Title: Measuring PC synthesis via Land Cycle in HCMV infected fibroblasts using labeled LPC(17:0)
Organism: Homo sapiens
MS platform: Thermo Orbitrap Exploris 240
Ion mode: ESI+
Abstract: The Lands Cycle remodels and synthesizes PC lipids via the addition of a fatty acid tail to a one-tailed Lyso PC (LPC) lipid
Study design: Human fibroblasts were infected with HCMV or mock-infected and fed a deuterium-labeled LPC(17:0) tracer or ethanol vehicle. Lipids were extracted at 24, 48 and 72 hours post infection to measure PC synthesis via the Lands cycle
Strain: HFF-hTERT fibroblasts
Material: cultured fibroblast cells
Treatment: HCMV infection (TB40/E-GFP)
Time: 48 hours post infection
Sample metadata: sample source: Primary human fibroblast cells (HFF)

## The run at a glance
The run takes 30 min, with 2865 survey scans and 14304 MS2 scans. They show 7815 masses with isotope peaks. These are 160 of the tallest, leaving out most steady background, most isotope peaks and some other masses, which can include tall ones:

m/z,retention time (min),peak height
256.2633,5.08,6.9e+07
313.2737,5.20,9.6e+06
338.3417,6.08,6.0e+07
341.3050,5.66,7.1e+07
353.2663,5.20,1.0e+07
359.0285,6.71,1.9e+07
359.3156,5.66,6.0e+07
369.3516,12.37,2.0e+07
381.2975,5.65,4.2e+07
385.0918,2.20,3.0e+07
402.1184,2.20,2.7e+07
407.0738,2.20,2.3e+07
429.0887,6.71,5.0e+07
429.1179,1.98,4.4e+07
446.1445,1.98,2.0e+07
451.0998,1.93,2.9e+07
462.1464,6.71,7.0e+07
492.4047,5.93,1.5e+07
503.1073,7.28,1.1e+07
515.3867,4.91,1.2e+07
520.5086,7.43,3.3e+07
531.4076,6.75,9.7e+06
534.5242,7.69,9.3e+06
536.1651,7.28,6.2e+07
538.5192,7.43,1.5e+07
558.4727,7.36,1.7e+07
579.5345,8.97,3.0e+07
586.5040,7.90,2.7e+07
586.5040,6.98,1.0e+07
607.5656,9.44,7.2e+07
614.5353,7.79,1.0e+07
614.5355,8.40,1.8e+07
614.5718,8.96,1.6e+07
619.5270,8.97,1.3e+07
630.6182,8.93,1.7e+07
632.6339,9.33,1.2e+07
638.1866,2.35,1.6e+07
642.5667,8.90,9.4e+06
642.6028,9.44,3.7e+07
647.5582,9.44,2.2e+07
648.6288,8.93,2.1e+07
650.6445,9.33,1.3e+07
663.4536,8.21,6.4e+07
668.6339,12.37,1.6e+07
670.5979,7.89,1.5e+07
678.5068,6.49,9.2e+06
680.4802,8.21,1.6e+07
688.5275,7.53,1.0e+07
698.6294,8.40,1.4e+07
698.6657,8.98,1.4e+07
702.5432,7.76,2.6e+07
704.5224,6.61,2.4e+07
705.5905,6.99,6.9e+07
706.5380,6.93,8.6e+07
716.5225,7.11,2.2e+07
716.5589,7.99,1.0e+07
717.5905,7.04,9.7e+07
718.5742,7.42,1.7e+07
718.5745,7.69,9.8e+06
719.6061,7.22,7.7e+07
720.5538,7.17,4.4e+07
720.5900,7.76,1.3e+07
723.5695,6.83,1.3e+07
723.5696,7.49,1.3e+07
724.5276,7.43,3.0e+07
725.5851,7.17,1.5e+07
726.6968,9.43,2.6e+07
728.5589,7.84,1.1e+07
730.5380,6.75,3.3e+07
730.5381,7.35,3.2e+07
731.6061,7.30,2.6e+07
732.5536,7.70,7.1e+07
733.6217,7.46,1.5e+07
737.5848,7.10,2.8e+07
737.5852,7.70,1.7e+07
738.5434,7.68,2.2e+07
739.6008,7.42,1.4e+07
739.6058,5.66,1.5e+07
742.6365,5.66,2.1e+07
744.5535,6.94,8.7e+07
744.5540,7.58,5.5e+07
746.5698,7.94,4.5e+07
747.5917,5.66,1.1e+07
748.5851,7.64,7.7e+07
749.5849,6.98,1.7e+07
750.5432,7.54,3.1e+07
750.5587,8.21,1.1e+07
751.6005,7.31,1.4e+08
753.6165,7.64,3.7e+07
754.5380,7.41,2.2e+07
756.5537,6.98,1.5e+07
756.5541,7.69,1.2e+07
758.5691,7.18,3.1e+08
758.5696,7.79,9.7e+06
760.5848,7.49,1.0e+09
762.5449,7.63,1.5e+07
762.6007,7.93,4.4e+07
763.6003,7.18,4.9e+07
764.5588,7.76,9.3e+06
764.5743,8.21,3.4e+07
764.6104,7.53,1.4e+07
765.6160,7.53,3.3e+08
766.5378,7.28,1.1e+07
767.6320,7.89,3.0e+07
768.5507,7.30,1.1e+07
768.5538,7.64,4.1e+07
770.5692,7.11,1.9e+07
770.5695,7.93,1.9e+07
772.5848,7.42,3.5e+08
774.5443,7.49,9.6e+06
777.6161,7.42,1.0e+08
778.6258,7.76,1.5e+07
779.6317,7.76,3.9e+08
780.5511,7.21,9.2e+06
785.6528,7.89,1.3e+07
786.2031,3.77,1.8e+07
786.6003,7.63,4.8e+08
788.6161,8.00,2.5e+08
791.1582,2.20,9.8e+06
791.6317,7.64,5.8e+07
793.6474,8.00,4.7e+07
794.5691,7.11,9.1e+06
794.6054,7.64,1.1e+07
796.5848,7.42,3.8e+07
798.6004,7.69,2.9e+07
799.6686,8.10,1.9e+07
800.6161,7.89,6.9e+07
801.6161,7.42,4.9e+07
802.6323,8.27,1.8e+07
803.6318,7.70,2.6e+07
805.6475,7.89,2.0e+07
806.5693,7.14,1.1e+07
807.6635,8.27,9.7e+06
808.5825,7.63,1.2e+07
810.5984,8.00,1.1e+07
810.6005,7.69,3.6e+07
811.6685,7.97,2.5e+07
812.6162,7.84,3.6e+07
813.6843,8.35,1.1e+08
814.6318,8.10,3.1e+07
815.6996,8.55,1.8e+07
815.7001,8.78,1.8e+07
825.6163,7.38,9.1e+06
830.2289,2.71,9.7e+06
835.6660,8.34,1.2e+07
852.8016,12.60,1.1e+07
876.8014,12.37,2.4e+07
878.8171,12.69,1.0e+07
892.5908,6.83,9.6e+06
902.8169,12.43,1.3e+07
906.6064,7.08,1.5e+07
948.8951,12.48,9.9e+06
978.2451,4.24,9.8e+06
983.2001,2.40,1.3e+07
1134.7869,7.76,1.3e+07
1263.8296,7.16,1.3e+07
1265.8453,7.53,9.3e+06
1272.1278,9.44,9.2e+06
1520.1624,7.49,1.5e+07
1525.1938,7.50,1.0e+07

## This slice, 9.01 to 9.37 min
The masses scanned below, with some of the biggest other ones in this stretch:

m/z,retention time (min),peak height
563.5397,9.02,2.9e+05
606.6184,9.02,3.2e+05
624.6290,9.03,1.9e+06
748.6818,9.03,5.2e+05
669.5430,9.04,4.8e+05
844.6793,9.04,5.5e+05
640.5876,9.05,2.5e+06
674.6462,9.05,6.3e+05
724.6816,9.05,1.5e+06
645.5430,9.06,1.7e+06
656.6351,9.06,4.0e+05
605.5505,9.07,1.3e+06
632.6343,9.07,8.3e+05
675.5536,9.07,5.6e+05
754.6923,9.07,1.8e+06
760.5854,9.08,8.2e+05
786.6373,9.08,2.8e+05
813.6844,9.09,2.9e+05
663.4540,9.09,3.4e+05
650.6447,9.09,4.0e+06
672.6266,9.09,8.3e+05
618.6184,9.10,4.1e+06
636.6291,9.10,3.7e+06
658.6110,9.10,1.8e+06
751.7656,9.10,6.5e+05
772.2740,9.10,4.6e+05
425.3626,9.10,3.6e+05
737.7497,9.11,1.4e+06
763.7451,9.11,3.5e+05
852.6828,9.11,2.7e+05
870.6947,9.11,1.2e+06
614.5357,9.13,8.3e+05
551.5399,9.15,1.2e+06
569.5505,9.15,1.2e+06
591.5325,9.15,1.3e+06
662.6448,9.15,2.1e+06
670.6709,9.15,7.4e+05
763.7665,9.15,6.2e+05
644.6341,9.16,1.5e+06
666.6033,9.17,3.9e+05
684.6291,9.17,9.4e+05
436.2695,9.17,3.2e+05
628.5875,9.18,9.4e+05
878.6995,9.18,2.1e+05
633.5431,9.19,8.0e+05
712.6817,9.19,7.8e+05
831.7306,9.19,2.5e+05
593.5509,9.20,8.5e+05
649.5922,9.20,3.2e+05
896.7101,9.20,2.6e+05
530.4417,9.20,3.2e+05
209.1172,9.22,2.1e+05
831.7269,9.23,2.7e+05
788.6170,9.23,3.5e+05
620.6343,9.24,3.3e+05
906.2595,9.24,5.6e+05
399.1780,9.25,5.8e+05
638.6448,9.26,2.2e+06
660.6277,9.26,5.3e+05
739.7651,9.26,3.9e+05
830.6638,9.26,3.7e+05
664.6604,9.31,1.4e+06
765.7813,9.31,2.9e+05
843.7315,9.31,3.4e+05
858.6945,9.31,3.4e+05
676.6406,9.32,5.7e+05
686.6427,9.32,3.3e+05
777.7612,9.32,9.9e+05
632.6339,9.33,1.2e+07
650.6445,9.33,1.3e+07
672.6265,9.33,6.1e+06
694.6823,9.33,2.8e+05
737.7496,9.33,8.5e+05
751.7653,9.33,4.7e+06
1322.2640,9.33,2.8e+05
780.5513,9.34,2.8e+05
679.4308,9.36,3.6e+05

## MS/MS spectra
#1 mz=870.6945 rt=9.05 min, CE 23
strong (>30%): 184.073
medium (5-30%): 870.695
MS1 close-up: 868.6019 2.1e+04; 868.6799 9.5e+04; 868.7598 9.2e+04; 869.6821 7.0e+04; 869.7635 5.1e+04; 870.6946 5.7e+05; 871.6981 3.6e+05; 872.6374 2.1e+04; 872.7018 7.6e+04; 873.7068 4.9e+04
C50H97NO8P+; most likely C50H96NO8P as [M+H]+. No structure assigned. Likely class: Glycerophospholipids.

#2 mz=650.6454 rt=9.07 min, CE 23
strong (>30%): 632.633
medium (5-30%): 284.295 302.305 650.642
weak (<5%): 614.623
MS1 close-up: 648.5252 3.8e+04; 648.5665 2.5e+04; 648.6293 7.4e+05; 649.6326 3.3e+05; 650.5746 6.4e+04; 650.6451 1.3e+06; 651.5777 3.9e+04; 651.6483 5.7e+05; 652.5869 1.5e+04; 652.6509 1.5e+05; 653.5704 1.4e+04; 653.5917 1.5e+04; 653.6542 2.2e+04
Assigned ions: 632.633 C42H82NO2+, 284.295 C18H38NO+. Ion formula C42H84NO3+; adduct and structure open.

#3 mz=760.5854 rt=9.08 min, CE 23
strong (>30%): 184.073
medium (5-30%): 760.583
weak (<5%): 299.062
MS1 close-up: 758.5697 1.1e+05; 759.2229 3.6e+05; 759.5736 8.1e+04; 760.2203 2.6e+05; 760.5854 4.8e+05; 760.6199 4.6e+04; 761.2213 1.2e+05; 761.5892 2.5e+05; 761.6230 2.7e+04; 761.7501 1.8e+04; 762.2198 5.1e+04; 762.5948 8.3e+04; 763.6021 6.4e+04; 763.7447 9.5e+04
Lipid: PC 34:1 (C42H82NO8P, [M+H]+). Only the total of carbons and double bonds is known.

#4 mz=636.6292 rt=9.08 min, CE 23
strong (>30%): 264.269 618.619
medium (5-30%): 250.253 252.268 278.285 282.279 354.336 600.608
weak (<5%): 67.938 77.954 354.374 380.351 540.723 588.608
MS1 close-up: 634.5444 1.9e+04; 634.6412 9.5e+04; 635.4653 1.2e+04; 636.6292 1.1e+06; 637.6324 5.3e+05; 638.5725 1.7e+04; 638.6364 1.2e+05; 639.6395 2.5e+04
Peaks explained: 618.619 C41H80NO2+, 600.608 C41H78NO+, 282.279 C18H36NO+, 264.269 C18H34N+. Fragments are those of a ceramide. Mass fits Cer 18:1;O2/23:0, C41H81NO3, as [M+H]+.

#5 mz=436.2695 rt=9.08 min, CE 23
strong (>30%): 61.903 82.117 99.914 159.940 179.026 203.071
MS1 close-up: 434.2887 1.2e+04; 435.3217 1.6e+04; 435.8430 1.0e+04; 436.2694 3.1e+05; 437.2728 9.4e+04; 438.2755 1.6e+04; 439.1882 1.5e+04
Ion formula probably C24H38NO6+. This scan alone may not settle the call. Much of the strong signal is not assigned to this ion.

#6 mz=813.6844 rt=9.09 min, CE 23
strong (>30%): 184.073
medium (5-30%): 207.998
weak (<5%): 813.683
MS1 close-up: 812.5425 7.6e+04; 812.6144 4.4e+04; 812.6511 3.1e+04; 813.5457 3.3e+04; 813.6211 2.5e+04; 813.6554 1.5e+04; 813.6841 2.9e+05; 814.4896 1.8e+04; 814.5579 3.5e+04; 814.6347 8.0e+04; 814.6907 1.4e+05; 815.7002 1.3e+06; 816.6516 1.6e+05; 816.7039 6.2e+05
SM 42:2;O2, C47H93N2O6P, [M+H]+; sphingomyelin by its class-specific fragments.

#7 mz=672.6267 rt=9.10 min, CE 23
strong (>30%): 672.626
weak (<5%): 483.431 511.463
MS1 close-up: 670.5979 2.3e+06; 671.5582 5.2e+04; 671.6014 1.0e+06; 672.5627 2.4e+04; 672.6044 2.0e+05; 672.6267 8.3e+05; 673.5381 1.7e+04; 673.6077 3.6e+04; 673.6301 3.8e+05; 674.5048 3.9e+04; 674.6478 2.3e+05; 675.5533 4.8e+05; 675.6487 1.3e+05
Comes out with scan 2, and the two masses fit one molecule, C42H83NO3, as [M+H]+ there and [M+Na]+ here. That would make the ion C42H83NNaO3+.

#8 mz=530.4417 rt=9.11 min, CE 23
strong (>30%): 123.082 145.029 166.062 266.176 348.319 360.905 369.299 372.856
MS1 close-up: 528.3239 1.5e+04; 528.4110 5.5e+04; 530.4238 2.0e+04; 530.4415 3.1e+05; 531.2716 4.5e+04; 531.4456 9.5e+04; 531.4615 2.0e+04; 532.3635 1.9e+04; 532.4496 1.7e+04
Ion formula probably C30H60NO6+. This scan alone may not settle the call.

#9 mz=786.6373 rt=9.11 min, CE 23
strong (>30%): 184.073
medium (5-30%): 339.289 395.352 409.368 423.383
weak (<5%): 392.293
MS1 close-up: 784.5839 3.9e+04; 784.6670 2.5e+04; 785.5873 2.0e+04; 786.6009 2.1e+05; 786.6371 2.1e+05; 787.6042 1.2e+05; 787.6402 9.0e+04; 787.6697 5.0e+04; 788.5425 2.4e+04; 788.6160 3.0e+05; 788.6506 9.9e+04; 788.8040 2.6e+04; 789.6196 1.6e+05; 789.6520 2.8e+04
Fragments: 423.383 C27H51O3+, 395.352 C25H47O3+, 184.073 C5H15NO4P+. Ion formula C45H89NO7P+; adduct and structure open. Likely class: Glycerophospholipids.

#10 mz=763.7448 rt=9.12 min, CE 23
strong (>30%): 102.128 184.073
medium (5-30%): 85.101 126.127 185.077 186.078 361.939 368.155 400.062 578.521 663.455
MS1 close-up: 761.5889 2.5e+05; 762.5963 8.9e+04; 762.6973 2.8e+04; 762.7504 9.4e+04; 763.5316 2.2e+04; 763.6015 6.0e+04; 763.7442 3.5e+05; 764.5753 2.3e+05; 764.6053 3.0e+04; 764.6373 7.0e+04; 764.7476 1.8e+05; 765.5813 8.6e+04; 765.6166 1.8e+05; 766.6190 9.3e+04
No formula scored well. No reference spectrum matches.

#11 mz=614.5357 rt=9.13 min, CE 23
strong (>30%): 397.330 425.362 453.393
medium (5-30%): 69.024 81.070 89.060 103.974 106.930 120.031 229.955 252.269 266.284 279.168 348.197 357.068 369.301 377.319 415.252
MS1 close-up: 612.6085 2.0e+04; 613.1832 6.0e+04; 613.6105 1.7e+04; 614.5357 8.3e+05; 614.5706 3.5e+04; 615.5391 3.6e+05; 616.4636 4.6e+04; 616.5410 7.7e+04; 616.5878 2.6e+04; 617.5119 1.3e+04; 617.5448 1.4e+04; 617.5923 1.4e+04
Peaks explained: 453.393 C28H53O4+, 425.362 C26H49O4+, 397.330 C24H45O4+, 266.284 C18H36N+. Ion formula C36H72NO6+; adduct and structure open.

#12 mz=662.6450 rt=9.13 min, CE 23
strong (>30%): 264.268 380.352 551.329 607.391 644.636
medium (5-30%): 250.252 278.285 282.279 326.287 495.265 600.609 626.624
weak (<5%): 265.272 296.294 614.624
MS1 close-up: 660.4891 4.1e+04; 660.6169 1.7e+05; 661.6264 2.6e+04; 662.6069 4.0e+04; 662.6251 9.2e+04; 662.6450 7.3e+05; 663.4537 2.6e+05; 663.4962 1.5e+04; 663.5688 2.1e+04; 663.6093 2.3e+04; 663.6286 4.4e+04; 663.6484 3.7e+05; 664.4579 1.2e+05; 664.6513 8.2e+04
Peaks explained: 626.624 C43H80NO+, 380.352 C24H46NO2+, 282.279 C18H36NO+, 278.285 C19H36N+, 264.268 C18H34N+, 250.252 C17H32N+. Cer 18:1;O2/25:1, C43H83NO3, [M+H]+; ceramide by its class-specific fragments. Double-bond positions are not determined.

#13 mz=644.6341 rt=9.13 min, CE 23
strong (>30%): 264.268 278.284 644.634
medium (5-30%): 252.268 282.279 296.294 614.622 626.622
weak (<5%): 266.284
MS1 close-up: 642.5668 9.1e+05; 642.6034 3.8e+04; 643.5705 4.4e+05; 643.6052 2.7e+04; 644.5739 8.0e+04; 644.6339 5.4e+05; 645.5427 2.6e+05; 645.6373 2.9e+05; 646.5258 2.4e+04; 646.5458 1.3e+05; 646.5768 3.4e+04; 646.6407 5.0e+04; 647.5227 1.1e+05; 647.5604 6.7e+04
Appears at about the same time as scan 12, and together they fit one molecule, C43H83NO3, as [M+H]+ there and [M+H-H2O]+ here. So this ion is probably C43H82NO2+.

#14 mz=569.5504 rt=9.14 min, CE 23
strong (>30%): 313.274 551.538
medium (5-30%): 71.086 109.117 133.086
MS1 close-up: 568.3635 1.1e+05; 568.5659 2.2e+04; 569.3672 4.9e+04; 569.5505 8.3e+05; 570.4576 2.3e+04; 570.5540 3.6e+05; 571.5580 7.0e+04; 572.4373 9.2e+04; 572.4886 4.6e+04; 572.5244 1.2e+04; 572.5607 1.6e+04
Assigned ions: 313.274 C19H37O3+, 71.086 C5H11+. Ion formula C36H73O4+; adduct and structure open. Likely class: Glycerolipids.

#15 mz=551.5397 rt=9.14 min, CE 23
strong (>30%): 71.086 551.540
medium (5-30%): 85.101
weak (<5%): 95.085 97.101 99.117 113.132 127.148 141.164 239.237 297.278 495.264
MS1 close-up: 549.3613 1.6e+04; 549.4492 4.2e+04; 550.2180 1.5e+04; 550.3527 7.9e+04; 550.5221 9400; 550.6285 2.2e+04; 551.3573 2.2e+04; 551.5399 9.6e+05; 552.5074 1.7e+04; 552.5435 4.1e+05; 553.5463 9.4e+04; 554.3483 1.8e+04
Appears at about the same time as scan 14, and the two masses fit one molecule, C36H72O4, as [M+H]+ there and [M+H-H2O]+ here. The ion is then C36H71O3+.

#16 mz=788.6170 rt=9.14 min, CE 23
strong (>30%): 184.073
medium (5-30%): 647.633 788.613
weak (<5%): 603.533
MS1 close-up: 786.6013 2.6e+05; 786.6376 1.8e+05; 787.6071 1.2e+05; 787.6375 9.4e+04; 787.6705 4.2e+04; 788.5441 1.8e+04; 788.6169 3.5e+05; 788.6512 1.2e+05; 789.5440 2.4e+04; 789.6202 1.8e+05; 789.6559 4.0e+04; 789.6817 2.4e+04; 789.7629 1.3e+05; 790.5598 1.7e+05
Fragments: 647.633 C43H83O3+, 184.073 C5H15NO4P+. PC 36:1, C44H86NO8P, [M+H]+; phosphatidylcholine by its class-specific fragments. Sum composition; the individual chains are not resolved.

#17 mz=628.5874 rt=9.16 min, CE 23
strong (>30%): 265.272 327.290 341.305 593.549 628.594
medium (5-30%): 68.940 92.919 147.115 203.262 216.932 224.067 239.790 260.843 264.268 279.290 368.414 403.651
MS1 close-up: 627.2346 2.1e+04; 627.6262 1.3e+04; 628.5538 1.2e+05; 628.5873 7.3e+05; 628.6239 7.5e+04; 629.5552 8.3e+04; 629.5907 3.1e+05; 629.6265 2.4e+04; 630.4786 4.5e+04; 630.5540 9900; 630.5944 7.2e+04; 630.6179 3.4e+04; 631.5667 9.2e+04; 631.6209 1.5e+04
Assigned product ions: 593.549 C38H73O4+, 341.305 C21H41O3+, 264.268 C18H34N+. Formula only (level 4): ion C38H78NO5+; adduct uncertain.

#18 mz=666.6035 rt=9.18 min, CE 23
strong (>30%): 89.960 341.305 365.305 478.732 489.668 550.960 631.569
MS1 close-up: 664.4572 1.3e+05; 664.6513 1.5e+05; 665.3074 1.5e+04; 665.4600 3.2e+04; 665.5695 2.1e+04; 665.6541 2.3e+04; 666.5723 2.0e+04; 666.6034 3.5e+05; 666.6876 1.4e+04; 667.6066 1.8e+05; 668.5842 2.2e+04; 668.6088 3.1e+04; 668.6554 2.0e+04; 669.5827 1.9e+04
Fragments: 365.305 C23H41O3+, 341.305 C21H41O3+. DG 18:0_20:2, C41H76O5, [M+NH4]+; diacylglycerol by its class-specific fragments. Chain lengths come from the fragments; sn-positions and double-bond positions are open.

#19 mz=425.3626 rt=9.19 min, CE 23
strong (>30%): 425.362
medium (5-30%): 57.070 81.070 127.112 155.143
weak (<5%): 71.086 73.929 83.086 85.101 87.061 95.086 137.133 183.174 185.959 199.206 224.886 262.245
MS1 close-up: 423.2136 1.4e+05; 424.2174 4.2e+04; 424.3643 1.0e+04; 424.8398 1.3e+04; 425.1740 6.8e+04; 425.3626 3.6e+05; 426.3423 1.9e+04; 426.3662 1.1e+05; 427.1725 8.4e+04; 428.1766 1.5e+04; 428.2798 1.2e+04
Peaks explained: 155.143 C10H19O+, 127.112 C8H15O+, 81.070 C6H9+, 57.070 C4H9+. Ion formula C26H49O4+; adduct and structure open.

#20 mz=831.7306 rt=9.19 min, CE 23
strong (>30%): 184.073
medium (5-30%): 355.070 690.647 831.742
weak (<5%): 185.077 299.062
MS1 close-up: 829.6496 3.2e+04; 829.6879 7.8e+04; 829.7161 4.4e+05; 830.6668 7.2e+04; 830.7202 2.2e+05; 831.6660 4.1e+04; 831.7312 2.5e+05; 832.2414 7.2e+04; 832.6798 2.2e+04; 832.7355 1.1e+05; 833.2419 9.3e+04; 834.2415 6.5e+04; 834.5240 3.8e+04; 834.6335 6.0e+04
sphingomyelin; SM 43:0;O2; C48H99N2O6P; [M+H]+. Only the total of carbons and double bonds is known.

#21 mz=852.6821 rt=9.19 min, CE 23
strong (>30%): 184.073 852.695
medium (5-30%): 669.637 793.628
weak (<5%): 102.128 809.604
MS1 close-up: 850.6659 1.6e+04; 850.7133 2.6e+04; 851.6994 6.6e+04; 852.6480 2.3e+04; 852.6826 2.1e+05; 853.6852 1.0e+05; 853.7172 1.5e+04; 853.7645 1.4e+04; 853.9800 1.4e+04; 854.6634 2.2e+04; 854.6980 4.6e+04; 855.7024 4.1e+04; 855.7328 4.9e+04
Lipid: PC O-42:4 (C50H94NO7P, [M+H]+).

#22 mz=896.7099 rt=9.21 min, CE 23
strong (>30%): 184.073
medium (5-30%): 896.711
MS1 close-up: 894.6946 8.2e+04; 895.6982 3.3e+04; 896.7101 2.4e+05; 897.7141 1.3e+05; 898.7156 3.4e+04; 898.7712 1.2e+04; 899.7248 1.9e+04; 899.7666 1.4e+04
Level 3: PC 44:3 | C52H98NO8P | [M+H]+.

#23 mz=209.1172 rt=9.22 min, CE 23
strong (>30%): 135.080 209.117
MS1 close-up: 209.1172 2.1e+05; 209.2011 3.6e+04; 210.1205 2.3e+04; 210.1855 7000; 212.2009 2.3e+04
Ion formula C12H17O3+; adduct and structure open.

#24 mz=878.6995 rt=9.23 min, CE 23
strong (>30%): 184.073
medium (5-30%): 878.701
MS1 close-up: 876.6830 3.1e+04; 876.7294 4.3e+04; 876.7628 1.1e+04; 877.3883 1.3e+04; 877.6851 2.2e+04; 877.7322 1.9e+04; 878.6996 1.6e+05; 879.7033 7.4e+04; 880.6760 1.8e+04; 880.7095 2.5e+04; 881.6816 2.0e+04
Lipid: PC O-44:5 (C52H96NO7P, [M+H]+). Only the total of carbons and double bonds is known.

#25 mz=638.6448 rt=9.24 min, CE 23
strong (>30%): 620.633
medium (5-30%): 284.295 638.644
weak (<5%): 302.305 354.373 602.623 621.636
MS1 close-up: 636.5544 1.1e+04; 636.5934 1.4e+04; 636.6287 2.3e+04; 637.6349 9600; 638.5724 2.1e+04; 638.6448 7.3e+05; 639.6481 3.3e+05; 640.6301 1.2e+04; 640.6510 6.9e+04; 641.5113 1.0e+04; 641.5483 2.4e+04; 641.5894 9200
Losses from the precursor: H2O to 620.633. Assigned ions: 620.633 C41H82NO2+, 602.623 C41H80NO+, 302.305 C18H40NO2+, 284.295 C18H38NO+. Probably Cer 41:0;O2, C41H83NO3, as [M+H]+.

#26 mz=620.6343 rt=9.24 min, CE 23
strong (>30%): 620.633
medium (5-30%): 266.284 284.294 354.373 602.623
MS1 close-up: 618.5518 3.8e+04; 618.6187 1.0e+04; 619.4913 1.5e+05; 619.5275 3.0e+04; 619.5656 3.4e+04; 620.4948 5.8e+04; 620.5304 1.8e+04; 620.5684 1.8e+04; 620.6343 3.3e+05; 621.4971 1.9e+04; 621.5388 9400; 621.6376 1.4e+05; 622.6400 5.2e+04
Elutes with scan 25, and the two masses fit one molecule, C41H83NO3, as [M+H]+ there and [M+H-H2O]+ here. So this ion is probably C41H82NO2+.

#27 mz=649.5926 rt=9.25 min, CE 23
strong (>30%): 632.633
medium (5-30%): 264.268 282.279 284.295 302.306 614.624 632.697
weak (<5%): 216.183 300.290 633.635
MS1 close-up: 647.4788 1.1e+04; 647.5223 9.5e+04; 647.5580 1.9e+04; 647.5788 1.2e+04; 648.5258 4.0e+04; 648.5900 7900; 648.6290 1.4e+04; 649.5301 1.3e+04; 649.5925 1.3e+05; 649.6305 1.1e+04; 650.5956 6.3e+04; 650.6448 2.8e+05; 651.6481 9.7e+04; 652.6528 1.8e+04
Ion formula probably C45H77O2+. This scan alone may not settle the call. Much of the strong signal is not assigned to this ion.

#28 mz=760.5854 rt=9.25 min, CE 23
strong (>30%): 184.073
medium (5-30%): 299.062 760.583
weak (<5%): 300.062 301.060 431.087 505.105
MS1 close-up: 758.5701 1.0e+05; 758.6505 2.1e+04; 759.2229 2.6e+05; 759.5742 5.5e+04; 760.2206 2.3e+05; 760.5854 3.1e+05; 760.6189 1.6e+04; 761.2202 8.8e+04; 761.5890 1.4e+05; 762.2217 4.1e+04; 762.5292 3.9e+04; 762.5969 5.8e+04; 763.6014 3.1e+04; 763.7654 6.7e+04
C42H83NO8P+; most likely C42H82NO8P as [M+H]+. No structure assigned.

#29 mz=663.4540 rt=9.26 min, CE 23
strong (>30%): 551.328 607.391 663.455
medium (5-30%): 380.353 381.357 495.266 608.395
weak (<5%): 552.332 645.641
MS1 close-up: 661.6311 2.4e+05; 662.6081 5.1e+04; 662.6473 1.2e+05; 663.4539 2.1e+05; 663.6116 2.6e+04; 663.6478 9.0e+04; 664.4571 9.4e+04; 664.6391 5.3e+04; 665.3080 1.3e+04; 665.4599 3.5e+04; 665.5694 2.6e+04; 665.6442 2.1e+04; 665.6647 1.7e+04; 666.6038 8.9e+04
Losses from the precursor: C4H8 to 607.391. Assigned ions: 607.391 C38H56O4P+, 551.328 C34H48O4P+. Likely Tris(2,4-di-tert-butylphenyl)phosphate, CC(C)(C)c1ccc(OP(=O)(Oc2ccc(C(C)(C)C)cc2C(C)(C)C)Oc2ccc(C(C)(C)C)cc2C(C)(C)C)c(C(C)(C)C)c1 (C42H63O4P, [M+H]+).
Chance of each structure for C42H63O4P [M+H]+: Tris(2,4-di-tert-butylphenyl)phosphate, CC(C)(C)c1ccc(OP(=O)(Oc2ccc(C(C)(C)C)cc2C(C)(C)C)Oc2ccc(C(C)(C)C)cc2C(C)(C)C)c(C(C)(C)C)c1: 0.78 | other: 0.22

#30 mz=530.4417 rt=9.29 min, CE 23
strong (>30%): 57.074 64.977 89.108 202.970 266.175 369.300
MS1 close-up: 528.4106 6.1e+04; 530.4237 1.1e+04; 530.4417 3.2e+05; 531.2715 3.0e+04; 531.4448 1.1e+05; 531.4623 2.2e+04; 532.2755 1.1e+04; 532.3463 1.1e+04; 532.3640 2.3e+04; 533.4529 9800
Ion formula probably C30H60NO6+. This scan alone may not settle the call.

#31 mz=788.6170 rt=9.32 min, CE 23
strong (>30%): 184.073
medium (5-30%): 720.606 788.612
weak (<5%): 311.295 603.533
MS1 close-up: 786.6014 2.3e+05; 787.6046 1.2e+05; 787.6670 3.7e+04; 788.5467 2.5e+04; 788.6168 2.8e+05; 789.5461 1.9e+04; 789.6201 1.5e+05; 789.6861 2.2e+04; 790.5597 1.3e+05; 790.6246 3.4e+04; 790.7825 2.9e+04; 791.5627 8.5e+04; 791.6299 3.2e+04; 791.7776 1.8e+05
Fragment formulas: 603.533 C39H71O4+, 184.073 C5H15NO4P+. Fragments are those of a phosphatidylcholine. Mass fits PC 36:1, C44H86NO8P, as [M+H]+. Only the total of carbons and double bonds is known.

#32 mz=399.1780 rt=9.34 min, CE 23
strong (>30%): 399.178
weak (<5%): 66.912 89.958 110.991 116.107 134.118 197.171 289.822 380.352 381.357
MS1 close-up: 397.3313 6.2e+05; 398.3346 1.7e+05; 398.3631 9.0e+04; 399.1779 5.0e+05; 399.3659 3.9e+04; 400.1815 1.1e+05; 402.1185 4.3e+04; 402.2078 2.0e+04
No formula scored well. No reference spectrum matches.

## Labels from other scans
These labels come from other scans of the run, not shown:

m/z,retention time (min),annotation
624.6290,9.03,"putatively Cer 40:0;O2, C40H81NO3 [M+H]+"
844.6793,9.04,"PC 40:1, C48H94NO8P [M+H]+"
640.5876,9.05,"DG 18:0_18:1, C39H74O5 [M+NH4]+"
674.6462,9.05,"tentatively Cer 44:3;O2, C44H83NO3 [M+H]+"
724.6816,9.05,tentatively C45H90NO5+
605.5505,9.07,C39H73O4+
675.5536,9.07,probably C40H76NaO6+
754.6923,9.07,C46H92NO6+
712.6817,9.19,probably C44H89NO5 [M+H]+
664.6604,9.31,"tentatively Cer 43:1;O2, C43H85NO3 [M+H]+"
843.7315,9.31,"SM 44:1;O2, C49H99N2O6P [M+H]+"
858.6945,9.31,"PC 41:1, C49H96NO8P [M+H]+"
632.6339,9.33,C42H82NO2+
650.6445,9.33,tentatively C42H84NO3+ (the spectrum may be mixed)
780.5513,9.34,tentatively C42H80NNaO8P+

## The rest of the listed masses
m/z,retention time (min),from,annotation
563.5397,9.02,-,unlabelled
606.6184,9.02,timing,probably [M+H-H2O]+ of the molecule that gives 624.6290 (putatively Cer 40:0;O2)
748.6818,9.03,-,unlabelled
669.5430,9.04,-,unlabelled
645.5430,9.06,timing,probably [M+Na]+ of the molecule that gives 640.5876 (DG 18:0_18:1)
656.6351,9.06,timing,probably [M+H-H2O]+ of the molecule that gives 674.6462 (tentatively Cer 44:3;O2)
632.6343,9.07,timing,probably [M+H-H2O]+ of the molecule that gives 650.6447 (C42H83NO3)
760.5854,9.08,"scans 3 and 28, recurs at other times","PC 34:1, C42H82NO8P [M+H]+ (perhaps background, or a peak's tail)"
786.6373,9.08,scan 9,C45H89NO7P+
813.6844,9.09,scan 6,"SM 42:2;O2, C47H93N2O6P [M+H]+"
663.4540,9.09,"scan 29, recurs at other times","likely Tris(2,4-di-tert-butylphenyl)phosphate, C42H63O4P [M+H]+, usually a lab contaminant (perhaps background, or a peak's tail)"
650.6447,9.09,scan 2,"C42H84NO3+, which with 672.6266 and 632.6343 fits [M+H]+ of C42H83NO3"
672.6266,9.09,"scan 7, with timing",probably [M+Na]+ of the molecule that gives 650.6447 (C42H83NO3)
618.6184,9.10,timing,probably [M+H-H2O]+ of the molecule that gives 636.6291 (Cer 18:1;O2/23:0)
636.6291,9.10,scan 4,"Cer 18:1;O2/23:0, C41H81NO3 [M+H]+"
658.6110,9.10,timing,probably [M+Na]+ of the molecule that gives 636.6291 (Cer 18:1;O2/23:0)
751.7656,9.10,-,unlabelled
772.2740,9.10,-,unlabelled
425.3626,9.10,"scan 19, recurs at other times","C26H49O4+ (perhaps background, or a peak's tail)"
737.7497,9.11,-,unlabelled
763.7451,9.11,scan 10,unlabelled
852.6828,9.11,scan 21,"PC O-42:4, C50H94NO7P [M+H]+"
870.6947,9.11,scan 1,probably C50H96NO8P [M+H]+
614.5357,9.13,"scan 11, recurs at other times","C36H72NO6+ (perhaps background, or a peak's tail)"
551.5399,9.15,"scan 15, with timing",probably [M+H-H2O]+ of the molecule that gives 569.5505 (C36H72O4)
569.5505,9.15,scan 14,"C36H73O4+, which with 591.5325 and 551.5399 fits [M+H]+ of C36H72O4"
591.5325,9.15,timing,probably [M+Na]+ of the molecule that gives 569.5505 (C36H72O4)
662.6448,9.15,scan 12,"Cer 18:1;O2/25:1, C43H83NO3 [M+H]+"
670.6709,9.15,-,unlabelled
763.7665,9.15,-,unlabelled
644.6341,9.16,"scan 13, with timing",probably [M+H-H2O]+ of the molecule that gives 662.6448 (Cer 18:1;O2/25:1)
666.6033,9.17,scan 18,"DG 18:0_20:2, C41H76O5 [M+NH4]+"
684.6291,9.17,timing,probably [M+Na]+ of the molecule that gives 662.6448 (Cer 18:1;O2/25:1)
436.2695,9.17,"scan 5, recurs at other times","tentatively C24H38NO6+ (the spectrum may be mixed) (perhaps background, or a peak's tail)"
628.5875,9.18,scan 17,"C38H78NO5+, which with 633.5431 and 593.5509 fits [M+NH4]+ of C38H74O5"
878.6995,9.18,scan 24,"PC O-44:5, C52H96NO7P [M+H]+"
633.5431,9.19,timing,probably [M+Na]+ of the molecule that gives 628.5875 (C38H74O5)
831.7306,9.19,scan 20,"SM 43:0;O2, C48H99N2O6P [M+H]+"
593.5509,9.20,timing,probably [M+H-H2O]+ of the molecule that gives 628.5875 (C38H74O5)
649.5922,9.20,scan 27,tentatively C45H77O2+ (the spectrum may be mixed)
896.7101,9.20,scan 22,"PC 44:3, C52H98NO8P [M+H]+"
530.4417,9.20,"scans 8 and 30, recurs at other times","tentatively C30H60NO6+ (perhaps background, or a peak's tail)"
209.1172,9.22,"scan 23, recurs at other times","C12H17O3+ (perhaps background, or a peak's tail)"
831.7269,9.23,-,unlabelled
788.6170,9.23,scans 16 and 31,"PC 36:1, C44H86NO8P [M+H]+"
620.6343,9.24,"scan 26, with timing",probably [M+H-H2O]+ of the molecule that gives 638.6448 (likely Cer 41:0;O2)
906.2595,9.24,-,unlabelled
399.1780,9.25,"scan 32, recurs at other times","unlabelled (perhaps background, or a peak's tail)"
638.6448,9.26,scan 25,"likely Cer 41:0;O2, C41H83NO3 [M+H]+"
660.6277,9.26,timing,probably [M+Na]+ of the molecule that gives 638.6448 (likely Cer 41:0;O2)
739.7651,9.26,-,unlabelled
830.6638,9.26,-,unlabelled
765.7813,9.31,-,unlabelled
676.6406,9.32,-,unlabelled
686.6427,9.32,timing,probably [M+Na]+ of the molecule that gives 664.6604 (tentatively Cer 43:1;O2)
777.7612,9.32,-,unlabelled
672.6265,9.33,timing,probably [M+Na]+ of the molecule that gives 650.6445 (tentatively C42H83NO3)
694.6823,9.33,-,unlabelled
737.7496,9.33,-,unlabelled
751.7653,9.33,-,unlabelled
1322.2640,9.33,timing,probably [2M+Na]+ of the molecule that gives 650.6445 (tentatively C42H83NO3)
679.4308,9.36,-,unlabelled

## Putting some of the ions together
- At 9.03 min, 2 masses probably come from one molecule, putatively Cer 40:0;O2 (C40H81NO3): 624.6290 [M+H]+ and 606.6184 [M+H-H2O]+.
- At 9.05 min, 2 masses probably come from one molecule, DG 18:0_18:1 (C39H74O5): 640.5876 [M+NH4]+ and 645.5430 [M+Na]+.
- At 9.05 min, 2 masses probably come from one molecule, tentatively Cer 44:3;O2 (C44H83NO3): 674.6462 [M+H]+ and 656.6351 [M+H-H2O]+.
- At 9.09 min, 3 masses probably come from one molecule, C42H83NO3: 650.6447 [M+H]+, 672.6266 [M+Na]+ and 632.6343 [M+H-H2O]+.
- At 9.10 min, 3 masses probably come from one molecule, Cer 18:1;O2/23:0 (C41H81NO3): 636.6291 [M+H]+, 658.6110 [M+Na]+ and 618.6184 [M+H-H2O]+.
- At 9.15 min, 3 masses probably come from one molecule, Cer 18:1;O2/25:1 (C43H83NO3): 662.6448 [M+H]+, 684.6291 [M+Na]+ and 644.6341 [M+H-H2O]+.
- At 9.15 min, 3 masses probably come from one molecule, C36H72O4: 569.5505 [M+H]+, 591.5325 [M+Na]+ and 551.5399 [M+H-H2O]+.
- At 9.18 min, 3 masses probably come from one molecule, C38H74O5: 628.5875 [M+NH4]+, 633.5431 [M+Na]+ and 593.5509 [M+H-H2O]+.
- At 9.26 min, 3 masses probably come from one molecule, likely Cer 41:0;O2 (C41H83NO3): 638.6448 [M+H]+, 660.6277 [M+Na]+ and 620.6343 [M+H-H2O]+.
- At 9.31 min, 2 masses probably come from one molecule, tentatively Cer 43:1;O2 (C43H85NO3): 664.6604 [M+H]+ and 686.6427 [M+Na]+.
- At 9.33 min, 3 masses probably come from one molecule, C42H83NO3: 650.6445 [M+H]+, 672.6265 [M+Na]+ and 1322.2640 [2M+Na]+.